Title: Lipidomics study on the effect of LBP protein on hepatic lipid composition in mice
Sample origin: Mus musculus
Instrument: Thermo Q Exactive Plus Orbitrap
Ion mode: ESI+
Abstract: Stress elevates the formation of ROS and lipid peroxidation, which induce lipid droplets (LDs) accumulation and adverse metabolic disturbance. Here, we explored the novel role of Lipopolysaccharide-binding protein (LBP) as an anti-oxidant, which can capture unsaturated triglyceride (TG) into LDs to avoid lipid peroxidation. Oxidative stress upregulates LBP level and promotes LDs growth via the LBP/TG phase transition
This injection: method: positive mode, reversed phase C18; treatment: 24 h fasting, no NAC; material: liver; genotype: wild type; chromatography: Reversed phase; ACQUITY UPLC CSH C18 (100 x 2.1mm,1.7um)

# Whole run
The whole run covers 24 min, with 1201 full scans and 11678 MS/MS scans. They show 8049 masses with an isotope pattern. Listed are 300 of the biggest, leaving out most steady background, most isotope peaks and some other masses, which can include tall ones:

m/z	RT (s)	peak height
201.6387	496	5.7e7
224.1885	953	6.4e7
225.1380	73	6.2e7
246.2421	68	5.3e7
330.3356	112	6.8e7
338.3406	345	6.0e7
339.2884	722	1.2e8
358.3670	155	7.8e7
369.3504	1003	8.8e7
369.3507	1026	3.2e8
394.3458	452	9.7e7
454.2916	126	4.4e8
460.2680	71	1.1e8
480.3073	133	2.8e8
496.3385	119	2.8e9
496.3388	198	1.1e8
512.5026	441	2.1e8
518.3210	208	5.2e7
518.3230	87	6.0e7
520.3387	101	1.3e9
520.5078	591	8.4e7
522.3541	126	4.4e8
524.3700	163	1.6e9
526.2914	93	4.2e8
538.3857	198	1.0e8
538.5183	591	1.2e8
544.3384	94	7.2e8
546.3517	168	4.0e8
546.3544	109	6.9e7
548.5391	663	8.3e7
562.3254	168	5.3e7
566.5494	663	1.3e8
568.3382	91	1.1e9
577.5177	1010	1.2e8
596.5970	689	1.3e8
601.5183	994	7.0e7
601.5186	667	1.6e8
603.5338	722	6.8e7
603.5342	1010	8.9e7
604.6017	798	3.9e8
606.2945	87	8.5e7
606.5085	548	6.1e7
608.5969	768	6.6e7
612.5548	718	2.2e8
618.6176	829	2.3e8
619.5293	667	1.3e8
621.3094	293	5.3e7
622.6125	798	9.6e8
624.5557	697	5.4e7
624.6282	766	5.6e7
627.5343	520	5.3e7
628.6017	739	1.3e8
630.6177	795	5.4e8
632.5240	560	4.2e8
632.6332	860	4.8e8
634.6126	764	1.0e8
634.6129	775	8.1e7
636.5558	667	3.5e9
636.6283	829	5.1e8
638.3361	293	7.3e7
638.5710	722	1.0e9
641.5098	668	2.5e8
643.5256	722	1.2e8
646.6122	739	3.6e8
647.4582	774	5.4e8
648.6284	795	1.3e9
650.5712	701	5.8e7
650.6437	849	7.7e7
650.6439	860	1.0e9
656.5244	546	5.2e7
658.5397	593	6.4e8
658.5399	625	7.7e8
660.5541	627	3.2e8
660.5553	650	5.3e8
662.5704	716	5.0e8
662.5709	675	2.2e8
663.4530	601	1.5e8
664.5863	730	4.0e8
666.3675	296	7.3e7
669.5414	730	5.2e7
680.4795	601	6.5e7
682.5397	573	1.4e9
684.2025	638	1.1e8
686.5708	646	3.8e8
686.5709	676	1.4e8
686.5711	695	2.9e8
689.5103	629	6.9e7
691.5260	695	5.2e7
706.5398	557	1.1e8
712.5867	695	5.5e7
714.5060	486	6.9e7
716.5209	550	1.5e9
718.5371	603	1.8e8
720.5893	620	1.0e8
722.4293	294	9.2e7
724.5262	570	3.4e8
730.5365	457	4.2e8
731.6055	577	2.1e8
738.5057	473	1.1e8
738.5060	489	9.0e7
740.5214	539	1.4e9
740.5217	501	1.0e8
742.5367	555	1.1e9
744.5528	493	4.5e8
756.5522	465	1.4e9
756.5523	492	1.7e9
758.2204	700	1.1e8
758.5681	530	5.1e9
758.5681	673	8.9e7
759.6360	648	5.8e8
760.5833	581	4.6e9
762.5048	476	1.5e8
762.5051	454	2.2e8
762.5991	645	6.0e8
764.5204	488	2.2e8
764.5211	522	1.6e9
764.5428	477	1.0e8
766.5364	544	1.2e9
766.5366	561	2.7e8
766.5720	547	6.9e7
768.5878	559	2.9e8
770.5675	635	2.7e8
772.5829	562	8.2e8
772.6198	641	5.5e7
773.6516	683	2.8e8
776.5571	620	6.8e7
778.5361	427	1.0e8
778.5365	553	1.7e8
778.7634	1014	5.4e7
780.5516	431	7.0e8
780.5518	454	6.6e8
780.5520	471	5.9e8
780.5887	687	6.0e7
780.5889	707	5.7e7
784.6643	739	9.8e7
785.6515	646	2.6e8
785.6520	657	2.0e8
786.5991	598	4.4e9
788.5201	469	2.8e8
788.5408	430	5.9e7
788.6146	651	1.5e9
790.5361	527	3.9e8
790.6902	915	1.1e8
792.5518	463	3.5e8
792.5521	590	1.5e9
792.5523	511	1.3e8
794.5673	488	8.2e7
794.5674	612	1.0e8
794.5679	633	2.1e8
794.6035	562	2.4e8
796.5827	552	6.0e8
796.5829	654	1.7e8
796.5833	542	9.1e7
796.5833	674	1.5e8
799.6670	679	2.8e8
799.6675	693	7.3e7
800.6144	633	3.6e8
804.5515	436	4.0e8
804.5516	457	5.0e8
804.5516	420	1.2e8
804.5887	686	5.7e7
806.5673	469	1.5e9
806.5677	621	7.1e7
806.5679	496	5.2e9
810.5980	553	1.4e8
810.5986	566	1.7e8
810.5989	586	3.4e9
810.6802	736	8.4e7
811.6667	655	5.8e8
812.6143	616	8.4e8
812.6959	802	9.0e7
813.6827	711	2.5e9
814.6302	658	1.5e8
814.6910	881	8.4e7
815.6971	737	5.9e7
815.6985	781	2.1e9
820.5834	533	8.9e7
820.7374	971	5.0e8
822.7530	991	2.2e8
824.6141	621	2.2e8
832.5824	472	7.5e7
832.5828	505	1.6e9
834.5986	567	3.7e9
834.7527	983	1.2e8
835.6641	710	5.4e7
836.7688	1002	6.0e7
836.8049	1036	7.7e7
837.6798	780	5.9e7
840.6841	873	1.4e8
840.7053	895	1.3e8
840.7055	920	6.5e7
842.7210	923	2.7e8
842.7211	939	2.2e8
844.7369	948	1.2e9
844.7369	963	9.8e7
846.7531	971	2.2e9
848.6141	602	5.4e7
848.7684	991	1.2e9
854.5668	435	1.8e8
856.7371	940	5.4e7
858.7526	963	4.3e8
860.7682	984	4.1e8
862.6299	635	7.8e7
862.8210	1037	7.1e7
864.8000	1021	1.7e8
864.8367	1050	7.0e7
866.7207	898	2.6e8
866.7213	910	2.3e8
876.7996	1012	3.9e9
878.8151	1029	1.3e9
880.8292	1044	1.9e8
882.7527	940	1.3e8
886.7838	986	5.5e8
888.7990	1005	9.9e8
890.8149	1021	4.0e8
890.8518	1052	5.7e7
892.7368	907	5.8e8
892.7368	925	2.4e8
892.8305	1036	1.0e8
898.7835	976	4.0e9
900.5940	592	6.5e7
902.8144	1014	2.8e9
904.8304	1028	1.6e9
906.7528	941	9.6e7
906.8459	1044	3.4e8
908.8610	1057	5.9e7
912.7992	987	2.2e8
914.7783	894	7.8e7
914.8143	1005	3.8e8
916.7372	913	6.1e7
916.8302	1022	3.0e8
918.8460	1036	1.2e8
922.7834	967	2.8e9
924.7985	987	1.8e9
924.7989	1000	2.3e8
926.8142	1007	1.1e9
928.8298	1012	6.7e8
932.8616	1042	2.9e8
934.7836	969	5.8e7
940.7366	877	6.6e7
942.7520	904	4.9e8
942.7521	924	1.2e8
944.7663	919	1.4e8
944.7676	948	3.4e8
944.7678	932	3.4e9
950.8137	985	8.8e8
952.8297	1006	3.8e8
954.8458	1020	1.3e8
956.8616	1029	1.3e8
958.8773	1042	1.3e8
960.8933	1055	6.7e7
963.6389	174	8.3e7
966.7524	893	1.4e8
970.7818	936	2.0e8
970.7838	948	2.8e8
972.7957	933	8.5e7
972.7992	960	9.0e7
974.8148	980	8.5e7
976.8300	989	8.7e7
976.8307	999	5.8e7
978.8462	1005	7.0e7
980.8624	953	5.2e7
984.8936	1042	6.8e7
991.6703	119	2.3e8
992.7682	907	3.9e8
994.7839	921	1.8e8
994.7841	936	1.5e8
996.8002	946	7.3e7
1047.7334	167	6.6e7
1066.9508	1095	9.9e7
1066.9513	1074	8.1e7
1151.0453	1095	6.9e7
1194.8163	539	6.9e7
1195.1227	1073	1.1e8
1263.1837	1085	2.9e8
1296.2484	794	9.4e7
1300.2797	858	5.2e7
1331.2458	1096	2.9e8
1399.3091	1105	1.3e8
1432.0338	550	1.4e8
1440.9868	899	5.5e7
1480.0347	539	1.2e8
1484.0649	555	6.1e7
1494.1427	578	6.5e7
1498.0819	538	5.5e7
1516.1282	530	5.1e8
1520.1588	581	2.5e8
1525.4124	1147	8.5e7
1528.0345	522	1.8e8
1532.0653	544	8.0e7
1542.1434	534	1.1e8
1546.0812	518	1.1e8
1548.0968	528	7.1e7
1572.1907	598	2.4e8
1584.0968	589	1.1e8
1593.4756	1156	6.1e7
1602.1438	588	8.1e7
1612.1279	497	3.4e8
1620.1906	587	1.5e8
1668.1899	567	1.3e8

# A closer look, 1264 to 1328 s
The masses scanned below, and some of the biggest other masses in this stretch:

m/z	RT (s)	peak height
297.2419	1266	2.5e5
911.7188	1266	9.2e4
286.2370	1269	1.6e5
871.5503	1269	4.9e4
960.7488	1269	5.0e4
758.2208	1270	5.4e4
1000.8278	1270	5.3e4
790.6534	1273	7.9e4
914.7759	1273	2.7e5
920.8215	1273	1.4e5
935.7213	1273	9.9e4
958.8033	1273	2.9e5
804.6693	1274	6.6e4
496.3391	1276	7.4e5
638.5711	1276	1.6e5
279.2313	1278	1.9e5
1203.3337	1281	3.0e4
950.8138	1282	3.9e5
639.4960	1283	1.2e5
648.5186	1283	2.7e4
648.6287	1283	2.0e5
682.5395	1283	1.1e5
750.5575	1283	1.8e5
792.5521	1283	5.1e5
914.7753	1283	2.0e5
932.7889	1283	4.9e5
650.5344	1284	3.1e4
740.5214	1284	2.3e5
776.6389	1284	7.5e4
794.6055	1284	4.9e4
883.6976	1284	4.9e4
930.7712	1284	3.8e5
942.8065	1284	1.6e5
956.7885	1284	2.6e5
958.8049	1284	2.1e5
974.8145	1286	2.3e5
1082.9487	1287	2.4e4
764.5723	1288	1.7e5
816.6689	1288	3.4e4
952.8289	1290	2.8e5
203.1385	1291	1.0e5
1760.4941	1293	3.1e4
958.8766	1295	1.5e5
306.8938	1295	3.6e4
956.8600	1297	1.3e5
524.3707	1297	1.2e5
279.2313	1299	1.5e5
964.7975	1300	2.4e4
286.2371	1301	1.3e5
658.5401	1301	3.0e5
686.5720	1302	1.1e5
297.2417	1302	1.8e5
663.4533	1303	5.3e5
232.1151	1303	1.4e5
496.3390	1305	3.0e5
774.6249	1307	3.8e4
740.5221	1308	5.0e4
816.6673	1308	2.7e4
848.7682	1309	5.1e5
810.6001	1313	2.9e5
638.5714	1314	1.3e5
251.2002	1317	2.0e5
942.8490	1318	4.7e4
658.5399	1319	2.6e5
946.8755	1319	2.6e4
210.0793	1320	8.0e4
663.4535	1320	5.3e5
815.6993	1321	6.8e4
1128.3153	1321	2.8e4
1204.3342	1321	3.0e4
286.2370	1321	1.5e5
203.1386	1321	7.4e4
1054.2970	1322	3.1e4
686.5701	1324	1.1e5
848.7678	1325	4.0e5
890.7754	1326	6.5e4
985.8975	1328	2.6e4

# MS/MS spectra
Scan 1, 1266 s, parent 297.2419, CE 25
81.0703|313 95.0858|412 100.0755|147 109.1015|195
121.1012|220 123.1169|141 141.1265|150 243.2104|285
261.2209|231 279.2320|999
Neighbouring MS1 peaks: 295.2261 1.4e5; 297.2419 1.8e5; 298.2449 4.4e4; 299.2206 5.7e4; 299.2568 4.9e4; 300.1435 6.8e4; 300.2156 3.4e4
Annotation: The ion is C18H33O3+.
Fragment ions: 81.0703 = C6H9+; 95.0858 = C7H11+; 109.1015 = C8H13+; 121.1012 = C9H13+; 123.1169 = C9H15+; 243.2104 = C18H27+; 261.2209 = C18H29O+; 279.2320 = C18H31O2+

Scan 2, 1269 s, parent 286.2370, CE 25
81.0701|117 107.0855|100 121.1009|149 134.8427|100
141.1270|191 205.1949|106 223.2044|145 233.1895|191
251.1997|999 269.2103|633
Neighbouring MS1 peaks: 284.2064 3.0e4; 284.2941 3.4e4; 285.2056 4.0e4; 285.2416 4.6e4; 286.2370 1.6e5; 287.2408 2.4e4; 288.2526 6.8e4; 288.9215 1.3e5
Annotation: Likely formula C16H28O3 ([M+NH4]+, ion C16H32NO3+).

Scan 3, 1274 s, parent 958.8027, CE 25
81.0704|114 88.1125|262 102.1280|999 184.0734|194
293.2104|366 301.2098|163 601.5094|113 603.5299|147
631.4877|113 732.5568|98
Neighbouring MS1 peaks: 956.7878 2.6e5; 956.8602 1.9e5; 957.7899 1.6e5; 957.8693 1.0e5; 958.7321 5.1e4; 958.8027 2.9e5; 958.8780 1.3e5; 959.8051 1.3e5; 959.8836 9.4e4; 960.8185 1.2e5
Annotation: Low-mass fragments fit 102.1280 C6H16N+, 88.1125 C5H14N+, 81.0704 C6H9+.

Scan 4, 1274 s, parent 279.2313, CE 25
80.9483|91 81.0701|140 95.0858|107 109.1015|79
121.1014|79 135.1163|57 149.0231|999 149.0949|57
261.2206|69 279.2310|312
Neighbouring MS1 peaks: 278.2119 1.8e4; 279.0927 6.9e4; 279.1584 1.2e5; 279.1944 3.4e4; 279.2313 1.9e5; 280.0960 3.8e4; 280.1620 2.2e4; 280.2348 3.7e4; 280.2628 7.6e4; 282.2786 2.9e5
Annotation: The ion is C18H31O2+. The spectrum may be mixed.

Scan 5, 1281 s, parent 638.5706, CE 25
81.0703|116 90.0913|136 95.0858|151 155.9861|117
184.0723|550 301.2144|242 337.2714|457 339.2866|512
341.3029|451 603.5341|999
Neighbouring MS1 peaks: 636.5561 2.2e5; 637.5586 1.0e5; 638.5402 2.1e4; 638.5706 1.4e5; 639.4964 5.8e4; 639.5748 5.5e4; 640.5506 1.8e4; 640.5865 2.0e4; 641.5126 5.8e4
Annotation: Losses from the precursor: H2O + NH3 to 603.5341. Low-mass fragments fit 95.0858 C7H11+, 90.0913 C4H12NO+, 81.0703 C6H9+.

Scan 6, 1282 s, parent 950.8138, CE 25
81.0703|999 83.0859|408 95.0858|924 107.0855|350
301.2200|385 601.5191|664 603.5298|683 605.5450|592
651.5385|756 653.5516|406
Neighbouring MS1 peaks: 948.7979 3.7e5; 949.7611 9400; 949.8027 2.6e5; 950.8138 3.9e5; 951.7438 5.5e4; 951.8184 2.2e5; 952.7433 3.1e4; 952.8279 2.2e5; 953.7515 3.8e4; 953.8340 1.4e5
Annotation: Lipid: TG 58:7 (C61H104O6, [M+NH4]+).
Fragment ions: 81.0703 = C6H9+; 83.0859 = C6H11+; 95.0858 = C7H11+; 107.0855 = C8H11+; 601.5191 = C39H69O4+; 651.5385 = C43H71O4+; 653.5516 = C43H73O4+

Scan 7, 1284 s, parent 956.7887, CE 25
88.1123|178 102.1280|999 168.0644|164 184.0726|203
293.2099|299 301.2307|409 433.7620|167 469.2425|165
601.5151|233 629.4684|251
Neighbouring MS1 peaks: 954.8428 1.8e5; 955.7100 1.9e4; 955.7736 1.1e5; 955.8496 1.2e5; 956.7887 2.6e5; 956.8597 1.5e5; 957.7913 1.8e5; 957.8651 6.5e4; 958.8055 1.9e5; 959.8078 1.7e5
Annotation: Low-mass fragments fit 102.1280 C6H16N+, 88.1123 C5H14N+.

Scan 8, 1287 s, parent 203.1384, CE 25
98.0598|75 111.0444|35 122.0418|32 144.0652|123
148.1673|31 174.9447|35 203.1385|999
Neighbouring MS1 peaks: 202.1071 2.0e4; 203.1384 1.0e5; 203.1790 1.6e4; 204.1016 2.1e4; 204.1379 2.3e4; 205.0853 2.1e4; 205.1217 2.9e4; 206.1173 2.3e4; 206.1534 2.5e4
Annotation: The ion is C9H19N2O3+.
Fragment ions: 98.0598 = C5H8NO+; 111.0444 = C6H7O2+; 144.0652 = C6H10NO3+; 203.1385 = precursor
Ranked candidates for C9H19N2O3 [M]+: C[N+](C)(C)CCCC(=O)NCC(=O)O (in silico), p=0.13; C[N+](C)(C)CC(=O)NCCCC(=O)O (in silico), p=0.03; not listed, p=0.84

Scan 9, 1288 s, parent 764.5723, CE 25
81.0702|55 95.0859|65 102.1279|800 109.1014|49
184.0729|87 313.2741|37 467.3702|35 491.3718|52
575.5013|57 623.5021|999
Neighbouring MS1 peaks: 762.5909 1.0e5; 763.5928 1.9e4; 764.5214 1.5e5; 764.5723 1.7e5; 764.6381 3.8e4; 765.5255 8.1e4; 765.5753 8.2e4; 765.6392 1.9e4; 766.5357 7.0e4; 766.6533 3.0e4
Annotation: Low-mass fragments fit 102.1279 C6H16N+, 95.0859 C7H11+, 81.0702 C6H9+. The spectrum may be mixed.

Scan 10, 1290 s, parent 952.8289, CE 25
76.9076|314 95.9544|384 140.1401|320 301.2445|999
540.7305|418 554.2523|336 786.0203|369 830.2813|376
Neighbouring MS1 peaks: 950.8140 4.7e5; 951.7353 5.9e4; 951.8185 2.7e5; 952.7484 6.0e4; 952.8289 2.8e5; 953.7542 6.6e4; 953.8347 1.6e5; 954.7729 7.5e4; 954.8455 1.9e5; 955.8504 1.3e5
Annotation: Ion formula probably C61H110NO6+.

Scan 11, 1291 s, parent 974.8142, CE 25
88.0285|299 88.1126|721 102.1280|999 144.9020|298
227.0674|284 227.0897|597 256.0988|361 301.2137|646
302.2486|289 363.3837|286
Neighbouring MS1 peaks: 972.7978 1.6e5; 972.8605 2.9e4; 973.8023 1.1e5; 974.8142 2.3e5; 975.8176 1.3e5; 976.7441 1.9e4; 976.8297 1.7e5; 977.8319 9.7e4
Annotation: Ion formula probably C63H108NO6+.

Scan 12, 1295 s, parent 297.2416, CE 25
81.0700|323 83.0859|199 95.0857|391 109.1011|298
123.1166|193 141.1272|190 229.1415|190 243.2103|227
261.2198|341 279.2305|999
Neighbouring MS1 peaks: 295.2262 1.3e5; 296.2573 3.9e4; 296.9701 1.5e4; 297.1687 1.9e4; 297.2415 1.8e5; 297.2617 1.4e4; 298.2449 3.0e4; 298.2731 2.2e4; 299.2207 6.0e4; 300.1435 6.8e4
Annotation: The ion is C18H33O3+.

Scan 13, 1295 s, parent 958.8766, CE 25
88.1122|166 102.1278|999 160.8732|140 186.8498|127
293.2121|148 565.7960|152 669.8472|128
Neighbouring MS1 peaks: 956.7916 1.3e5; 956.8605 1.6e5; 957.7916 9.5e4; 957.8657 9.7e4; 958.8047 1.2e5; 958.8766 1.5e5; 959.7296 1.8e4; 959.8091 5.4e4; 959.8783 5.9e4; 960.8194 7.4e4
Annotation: Ion formula probably C61H116NO6+. Class: Glycerolipids.
Fragment ions: 293.2121 = C18H29O3+

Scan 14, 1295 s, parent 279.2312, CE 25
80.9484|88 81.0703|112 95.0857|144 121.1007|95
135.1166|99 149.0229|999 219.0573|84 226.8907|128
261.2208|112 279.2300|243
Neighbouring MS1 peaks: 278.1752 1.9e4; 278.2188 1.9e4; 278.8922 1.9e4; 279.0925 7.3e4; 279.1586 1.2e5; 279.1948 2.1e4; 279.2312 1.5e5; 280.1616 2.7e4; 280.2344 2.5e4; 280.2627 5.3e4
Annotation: The ion is C18H31O2+. The spectrum may be mixed.

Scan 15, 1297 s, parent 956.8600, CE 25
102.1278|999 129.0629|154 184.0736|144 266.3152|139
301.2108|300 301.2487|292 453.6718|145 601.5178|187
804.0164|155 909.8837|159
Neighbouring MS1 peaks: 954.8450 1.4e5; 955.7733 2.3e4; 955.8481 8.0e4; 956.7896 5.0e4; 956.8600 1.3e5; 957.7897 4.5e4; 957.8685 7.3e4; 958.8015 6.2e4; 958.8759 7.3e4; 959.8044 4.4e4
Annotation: Ion formula probably C61H114NO6+.

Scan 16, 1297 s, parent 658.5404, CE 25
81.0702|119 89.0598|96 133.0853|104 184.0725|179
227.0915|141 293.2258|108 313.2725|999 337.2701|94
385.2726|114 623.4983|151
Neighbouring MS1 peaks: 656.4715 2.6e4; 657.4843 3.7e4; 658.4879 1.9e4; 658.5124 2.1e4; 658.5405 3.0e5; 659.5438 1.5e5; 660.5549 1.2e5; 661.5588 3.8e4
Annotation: The ion is C41H72NO5+.

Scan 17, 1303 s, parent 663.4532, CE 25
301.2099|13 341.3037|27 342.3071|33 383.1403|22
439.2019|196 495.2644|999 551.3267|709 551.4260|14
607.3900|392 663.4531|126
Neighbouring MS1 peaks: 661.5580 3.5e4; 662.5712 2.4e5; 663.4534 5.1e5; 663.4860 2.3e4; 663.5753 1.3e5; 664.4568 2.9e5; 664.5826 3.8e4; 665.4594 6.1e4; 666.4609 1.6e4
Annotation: The ion is C42H64O4P+.

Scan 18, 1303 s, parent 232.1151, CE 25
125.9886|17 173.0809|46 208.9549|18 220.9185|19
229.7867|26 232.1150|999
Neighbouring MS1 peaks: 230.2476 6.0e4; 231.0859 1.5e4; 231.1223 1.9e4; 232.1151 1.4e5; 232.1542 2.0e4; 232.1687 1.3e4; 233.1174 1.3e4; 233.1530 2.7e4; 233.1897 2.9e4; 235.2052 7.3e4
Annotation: Ion formula probably C8H19NNaO5+. Another ion of the same compound would help confirm this.

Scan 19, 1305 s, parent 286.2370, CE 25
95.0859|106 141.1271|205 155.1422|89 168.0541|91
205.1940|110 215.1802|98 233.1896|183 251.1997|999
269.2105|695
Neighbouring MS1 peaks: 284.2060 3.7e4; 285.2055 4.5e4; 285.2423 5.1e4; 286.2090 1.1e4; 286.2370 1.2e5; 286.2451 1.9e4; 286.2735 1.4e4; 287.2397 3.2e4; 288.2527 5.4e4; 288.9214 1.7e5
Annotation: Likely formula C16H28O3 ([M+NH4]+, ion C16H32NO3+).
Fragment ions: 95.0859 = C7H11+; 141.1271 = C9H17O+; 215.1802 = C16H23+; 233.1896 = C16H25O+; 269.2105 = C16H29O3+

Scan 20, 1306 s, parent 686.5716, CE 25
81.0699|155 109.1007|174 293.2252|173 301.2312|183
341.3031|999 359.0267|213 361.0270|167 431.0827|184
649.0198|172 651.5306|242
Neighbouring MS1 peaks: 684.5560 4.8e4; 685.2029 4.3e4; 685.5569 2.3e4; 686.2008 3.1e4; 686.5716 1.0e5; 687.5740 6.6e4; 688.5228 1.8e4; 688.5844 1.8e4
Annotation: Ion formula probably C43H76NO5+. This scan alone may not settle the call.

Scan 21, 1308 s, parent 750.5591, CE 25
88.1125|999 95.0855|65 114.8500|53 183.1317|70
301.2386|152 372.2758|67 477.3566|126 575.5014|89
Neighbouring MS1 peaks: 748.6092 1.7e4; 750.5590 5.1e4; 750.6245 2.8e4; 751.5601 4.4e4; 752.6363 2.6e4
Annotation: Low-mass fragments fit 95.0855 C7H11+, 88.1125 C5H14N+.

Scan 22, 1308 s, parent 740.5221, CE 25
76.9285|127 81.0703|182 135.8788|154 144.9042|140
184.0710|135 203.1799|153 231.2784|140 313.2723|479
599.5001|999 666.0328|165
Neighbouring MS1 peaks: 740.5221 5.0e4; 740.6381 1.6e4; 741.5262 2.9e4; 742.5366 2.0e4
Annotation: The ion is C41H75NO8P+.

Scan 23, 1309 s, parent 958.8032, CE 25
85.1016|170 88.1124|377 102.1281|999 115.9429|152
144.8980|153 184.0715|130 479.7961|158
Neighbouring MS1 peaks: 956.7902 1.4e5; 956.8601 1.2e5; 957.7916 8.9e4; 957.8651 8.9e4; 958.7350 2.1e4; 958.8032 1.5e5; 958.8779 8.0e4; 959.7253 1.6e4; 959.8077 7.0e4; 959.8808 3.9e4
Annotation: Low-mass fragments fit 102.1281 C6H16N+, 88.1124 C5H14N+, 85.1016 C6H13+.

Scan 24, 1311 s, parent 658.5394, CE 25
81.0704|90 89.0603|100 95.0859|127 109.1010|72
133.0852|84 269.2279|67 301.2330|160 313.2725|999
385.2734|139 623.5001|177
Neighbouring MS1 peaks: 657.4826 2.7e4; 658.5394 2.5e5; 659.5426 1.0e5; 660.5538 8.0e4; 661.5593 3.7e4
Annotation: DG 16:0_22:6, C41H68O5, [M+NH4]+; diacylglycerol by its class-specific fragments.
Fragment ions: 81.0704 = C6H9+; 95.0859 = C7H11+; 109.1010 = C8H13+; 269.2279 = C20H29+; 385.2734 = C25H37O3+

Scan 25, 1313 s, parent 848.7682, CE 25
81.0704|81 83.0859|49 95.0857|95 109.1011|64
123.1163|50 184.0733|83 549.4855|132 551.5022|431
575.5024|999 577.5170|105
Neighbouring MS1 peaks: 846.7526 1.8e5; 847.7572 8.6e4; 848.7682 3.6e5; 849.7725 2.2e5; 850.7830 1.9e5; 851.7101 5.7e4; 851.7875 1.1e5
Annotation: Level 3: TG 50:2 | C53H98O6 | [M+NH4]+.
Fragment ions: 81.0704 = C6H9+; 83.0859 = C6H11+; 95.0857 = C7H11+; 109.1011 = C8H13+; 123.1163 = C9H15+; 551.5022 = C35H67O4+; 575.5024 = C37H67O4+

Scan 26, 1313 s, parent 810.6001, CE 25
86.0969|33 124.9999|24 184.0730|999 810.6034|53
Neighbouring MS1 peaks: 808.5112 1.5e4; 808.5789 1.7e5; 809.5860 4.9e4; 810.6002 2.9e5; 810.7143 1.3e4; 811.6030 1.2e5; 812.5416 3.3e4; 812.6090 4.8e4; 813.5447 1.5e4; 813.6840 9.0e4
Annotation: Likely formula C46H84NO8P ([M+H]+, ion C46H85NO8P+). Class: Glycerophospholipids.
Fragment ions: 184.0730 = C5H15NO4P+; 810.6034 = precursor

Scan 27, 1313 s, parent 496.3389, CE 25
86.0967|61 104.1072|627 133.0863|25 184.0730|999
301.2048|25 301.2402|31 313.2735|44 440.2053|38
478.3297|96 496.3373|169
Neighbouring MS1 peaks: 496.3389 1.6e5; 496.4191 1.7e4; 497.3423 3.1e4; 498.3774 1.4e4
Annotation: Level 3: LPC 16:0 | C24H50NO7P | [M+H]+.
Fragment ions: 86.0967 = C5H12N+; 104.1072 = C5H14NO+; 184.0730 = C5H15NO4P+; 313.2735 = C19H37O3+; 478.3297 = C24H49NO6P+; 496.3373 = precursor

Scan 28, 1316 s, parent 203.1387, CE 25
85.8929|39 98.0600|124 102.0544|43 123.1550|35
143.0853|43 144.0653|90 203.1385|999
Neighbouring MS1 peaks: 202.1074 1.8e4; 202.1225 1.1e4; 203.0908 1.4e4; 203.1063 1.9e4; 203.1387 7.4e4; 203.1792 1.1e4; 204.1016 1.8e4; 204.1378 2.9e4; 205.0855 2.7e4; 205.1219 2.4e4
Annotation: Ion formula probably C9H19N2O3+.
Fragment ions: 98.0600 = C5H8NO+; 102.0544 = C4H8NO2+; 144.0653 = C6H10NO3+; 203.1385 = precursor

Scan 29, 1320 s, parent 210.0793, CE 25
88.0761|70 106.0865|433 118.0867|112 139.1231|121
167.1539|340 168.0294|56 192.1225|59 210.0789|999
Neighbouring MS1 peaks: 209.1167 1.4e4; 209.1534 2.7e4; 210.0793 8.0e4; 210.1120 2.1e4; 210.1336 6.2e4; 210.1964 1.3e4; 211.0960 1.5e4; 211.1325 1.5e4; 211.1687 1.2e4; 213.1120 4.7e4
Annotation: Ion formula probably C7H16NO4S+. The call may need more than this one scan. The spectrum may be mixed.
Fragment ions: 88.0761 = C4H10NO+; 106.0865 = C4H12NO2+; 118.0867 = C5H12NO2+; 210.0789 = precursor
Ranked candidates: 3-[bis(2-hydroxyethyl)amino]propane-1-sulfonic acid, O=S(=O)(O)CCCN(CCO)CCO as [M+H-H2O]+, p=0.14; 3[N-Morpholino]propane sulfonic acid, O=S(=O)(O)CCCN1CCOCC1 as [M+H]+, p=0.03; not listed, p=0.83

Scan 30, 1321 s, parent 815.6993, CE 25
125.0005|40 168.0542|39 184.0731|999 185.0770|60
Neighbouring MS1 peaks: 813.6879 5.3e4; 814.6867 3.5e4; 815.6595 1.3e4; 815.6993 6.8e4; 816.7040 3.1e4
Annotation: Likely formula C47H95N2O6P ([M+H]+, ion C47H96N2O6P+). Class: Sphingolipids.
Fragment ions: 184.0731 = C5H15NO4P+

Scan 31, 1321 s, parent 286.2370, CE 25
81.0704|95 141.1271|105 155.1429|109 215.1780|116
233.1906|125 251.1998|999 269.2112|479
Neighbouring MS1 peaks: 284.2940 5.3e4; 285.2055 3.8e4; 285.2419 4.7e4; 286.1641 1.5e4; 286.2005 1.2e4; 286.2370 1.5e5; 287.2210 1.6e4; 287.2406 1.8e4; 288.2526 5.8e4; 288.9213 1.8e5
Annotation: Likely formula C16H28O3 ([M+NH4]+, ion C16H32NO3+).
Fragment ions: 81.0704 = C6H9+; 141.1271 = C9H17O+; 155.1429 = C10H19O+; 233.1906 = C16H25O+; 251.1998 = C16H27O2+; 269.2112 = C16H29O3+

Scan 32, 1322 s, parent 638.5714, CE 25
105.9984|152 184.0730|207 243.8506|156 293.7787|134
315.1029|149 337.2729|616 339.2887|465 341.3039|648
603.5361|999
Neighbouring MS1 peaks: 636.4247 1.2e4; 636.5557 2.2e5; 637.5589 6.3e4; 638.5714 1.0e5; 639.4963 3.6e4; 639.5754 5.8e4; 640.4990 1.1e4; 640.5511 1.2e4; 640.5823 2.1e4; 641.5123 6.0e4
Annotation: DG 36:2, C39H72O5, [M+NH4]+; diacylglycerol by its class-specific fragments.
Fragment ions: 337.2729 = C21H37O3+; 339.2887 = C21H39O3+; 603.5361 = C39H71O4+

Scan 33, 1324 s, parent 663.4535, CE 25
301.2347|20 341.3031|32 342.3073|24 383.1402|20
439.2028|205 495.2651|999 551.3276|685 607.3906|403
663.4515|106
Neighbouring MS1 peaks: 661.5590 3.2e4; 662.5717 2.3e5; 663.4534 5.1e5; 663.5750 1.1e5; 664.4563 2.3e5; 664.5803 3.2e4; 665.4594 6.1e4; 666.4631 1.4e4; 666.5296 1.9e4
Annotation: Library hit: Tris(2,4-di-tert-butylphenyl)phosphate; C42H63O4P; [M+H]+; CC(C)(C)c1ccc(OP(=O)(Oc2ccc(C(C)(C)C)cc2C(C)(C)C)Oc2ccc(C(C)(C)C)cc2C(C)(C)C)c(C(C)(C)C)c1.
Fragment ions: 383.1402 = C22H24O4P+; 439.2028 = C26H32O4P+; 495.2651 = C30H40O4P+; 551.3276 = C34H48O4P+; 607.3906 = C38H56O4P+; 663.4515 = precursor

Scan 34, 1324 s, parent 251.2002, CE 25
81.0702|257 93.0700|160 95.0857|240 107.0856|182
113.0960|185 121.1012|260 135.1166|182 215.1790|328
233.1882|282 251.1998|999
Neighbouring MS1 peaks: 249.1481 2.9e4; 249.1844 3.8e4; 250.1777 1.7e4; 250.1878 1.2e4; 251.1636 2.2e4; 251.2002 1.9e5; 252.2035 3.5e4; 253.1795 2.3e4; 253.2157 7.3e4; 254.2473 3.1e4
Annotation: The ion is C16H27O2+.
Fragment ions: 81.0702 = C6H9+; 93.0700 = C7H9+; 95.0857 = C7H11+; 107.0856 = C8H11+; 113.0960 = C7H13O+; 121.1012 = C9H13+; 135.1166 = C10H15+; 215.1790 = C16H23+; 251.1998 = precursor

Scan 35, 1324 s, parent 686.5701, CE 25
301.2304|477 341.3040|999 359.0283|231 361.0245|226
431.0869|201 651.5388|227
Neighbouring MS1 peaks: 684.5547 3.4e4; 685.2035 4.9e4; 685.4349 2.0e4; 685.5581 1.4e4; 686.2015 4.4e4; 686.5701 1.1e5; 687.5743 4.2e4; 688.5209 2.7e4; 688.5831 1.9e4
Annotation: Ion formula probably C43H76NO5+.
Fragment ions: 341.3040 = C21H41O3+; 651.5388 = C43H71O4+

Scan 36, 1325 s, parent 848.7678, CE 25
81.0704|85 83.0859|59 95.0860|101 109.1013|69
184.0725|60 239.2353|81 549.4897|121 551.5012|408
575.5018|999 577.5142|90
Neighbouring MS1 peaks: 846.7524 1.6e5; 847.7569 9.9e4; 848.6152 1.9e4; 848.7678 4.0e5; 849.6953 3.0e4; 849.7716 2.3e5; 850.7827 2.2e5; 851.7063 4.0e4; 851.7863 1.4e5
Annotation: [M+NH4]+ of TG 50:2, C53H98O6 (rule-based lipid annotation).
Fragment ions: 81.0704 = C6H9+; 83.0859 = C6H11+; 95.0860 = C7H11+; 109.1013 = C8H13+; 549.4897 = C35H65O4+; 575.5018 = C37H67O4+

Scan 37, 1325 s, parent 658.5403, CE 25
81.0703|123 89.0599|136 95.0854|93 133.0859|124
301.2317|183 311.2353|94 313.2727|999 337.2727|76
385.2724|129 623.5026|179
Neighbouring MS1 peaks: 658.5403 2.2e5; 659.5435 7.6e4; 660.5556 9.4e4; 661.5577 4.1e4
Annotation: Fragments are those of a diacylglycerol. Mass fits DG 16:0_22:6, C41H68O5, as [M+NH4]+.
Fragment ions: 81.0703 = C6H9+; 95.0854 = C7H11+; 623.5026 = C41H67O4+

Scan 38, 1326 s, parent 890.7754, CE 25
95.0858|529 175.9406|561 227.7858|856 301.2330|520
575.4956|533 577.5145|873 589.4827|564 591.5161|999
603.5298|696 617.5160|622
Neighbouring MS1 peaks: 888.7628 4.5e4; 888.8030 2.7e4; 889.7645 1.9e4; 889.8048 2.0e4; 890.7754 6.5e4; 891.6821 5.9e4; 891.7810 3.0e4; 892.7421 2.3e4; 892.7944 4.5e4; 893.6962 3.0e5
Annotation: Ion formula probably C55H104NO7+. The call may need more than this one scan.

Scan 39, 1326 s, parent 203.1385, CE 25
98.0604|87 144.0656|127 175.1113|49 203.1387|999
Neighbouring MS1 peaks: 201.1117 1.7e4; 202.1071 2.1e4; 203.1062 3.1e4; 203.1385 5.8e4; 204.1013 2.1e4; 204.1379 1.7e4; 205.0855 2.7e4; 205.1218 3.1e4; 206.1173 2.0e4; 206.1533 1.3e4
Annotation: The ion is C9H19N2O3+.
Fragment ions: 98.0604 = C5H8NO+; 144.0656 = C6H10NO3+; 203.1387 = precursor

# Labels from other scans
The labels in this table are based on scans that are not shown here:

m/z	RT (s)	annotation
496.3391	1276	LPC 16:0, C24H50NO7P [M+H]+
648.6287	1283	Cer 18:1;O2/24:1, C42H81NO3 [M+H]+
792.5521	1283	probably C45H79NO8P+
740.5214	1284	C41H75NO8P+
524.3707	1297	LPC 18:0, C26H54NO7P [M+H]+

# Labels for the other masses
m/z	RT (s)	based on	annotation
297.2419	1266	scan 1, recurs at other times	C18H33O3+ (perhaps background, or a peak's tail)
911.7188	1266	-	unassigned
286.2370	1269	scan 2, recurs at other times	probably C16H28O3 [M+NH4]+ (perhaps background, or a peak's tail)
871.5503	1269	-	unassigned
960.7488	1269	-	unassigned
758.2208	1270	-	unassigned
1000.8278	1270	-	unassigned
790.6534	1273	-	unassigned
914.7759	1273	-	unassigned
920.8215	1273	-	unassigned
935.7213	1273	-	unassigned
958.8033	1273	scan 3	unassigned
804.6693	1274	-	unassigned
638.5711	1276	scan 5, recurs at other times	unassigned (perhaps background, or a peak's tail)
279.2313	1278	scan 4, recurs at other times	probably C18H31O2+ (the spectrum may be mixed) (perhaps background, or a peak's tail)
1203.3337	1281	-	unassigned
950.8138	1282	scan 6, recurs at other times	TG 58:7, C61H104O6 [M+NH4]+ (perhaps background, or a peak's tail)
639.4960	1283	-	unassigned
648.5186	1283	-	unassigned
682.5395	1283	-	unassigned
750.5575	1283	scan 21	unassigned
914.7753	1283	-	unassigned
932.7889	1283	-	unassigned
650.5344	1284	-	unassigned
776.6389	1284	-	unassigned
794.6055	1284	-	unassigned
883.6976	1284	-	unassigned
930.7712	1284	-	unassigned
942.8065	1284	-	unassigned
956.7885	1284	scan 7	unassigned
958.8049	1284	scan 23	unassigned
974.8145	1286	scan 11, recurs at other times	tentatively C63H108NO6+ (perhaps background, or a peak's tail)
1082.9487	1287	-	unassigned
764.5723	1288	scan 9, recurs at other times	unassigned (perhaps background, or a peak's tail)
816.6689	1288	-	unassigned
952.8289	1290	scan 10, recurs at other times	tentatively C61H110NO6+ (perhaps background, or a peak's tail)
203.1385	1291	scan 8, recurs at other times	C9H19N2O3+ (perhaps background, or a peak's tail)
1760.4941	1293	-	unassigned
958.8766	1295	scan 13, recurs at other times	tentatively C61H116NO6+ (perhaps background, or a peak's tail)
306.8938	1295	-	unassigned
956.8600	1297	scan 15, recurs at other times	tentatively C61H114NO6+ (perhaps background, or a peak's tail)
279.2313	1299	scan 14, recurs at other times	probably C18H31O2+ (the spectrum may be mixed) (perhaps background, or a peak's tail)
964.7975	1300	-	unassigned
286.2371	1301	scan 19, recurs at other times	probably C16H28O3 [M+NH4]+ (perhaps background, or a peak's tail)
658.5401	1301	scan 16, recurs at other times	probably C41H72NO5+ (perhaps background, or a peak's tail)
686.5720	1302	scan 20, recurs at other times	tentatively C43H76NO5+ (perhaps background, or a peak's tail)
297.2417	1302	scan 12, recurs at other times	probably C18H33O3+ (perhaps background, or a peak's tail)
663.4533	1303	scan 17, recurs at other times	probably C42H64O4P+ (perhaps background, or a peak's tail)
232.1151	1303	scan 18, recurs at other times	tentatively C8H19NNaO5+ (perhaps background, or a peak's tail)
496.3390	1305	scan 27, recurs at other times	LPC 16:0, C24H50NO7P [M+H]+ (perhaps background, or a peak's tail)
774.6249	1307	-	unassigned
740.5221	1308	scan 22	probably C41H75NO8P+
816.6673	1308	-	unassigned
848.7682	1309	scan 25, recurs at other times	TG 50:2, C53H98O6 [M+NH4]+ (perhaps background, or a peak's tail)
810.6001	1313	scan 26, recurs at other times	probably C46H84NO8P [M+H]+ (perhaps background, or a peak's tail)
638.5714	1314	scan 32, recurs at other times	DG 36:2, C39H72O5 [M+NH4]+ (perhaps background, or a peak's tail)
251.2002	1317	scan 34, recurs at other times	C16H27O2+ (perhaps background, or a peak's tail)
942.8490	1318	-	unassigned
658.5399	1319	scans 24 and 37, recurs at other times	DG 16:0_22:6, C41H68O5 [M+NH4]+ (perhaps background, or a peak's tail)
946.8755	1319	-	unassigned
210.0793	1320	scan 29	tentatively C7H16NO4S+ (the spectrum may be mixed)
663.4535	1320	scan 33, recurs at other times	putatively Tris(2,4-di-tert-butylphenyl)phosphate, C42H63O4P [M+H]+, usually a lab contaminant (perhaps background, or a peak's tail)
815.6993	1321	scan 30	probably C47H95N2O6P [M+H]+
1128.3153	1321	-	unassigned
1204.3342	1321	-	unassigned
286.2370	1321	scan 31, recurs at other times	probably C16H28O3 [M+NH4]+ (perhaps background, or a peak's tail)
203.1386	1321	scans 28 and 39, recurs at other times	tentatively C9H19N2O3+ (perhaps background, or a peak's tail)
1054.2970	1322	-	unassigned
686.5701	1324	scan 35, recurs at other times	tentatively C43H76NO5+ (perhaps background, or a peak's tail)
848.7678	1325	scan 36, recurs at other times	TG 50:2, C53H98O6 [M+NH4]+ (perhaps background, or a peak's tail)
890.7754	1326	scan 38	tentatively C55H104NO7+
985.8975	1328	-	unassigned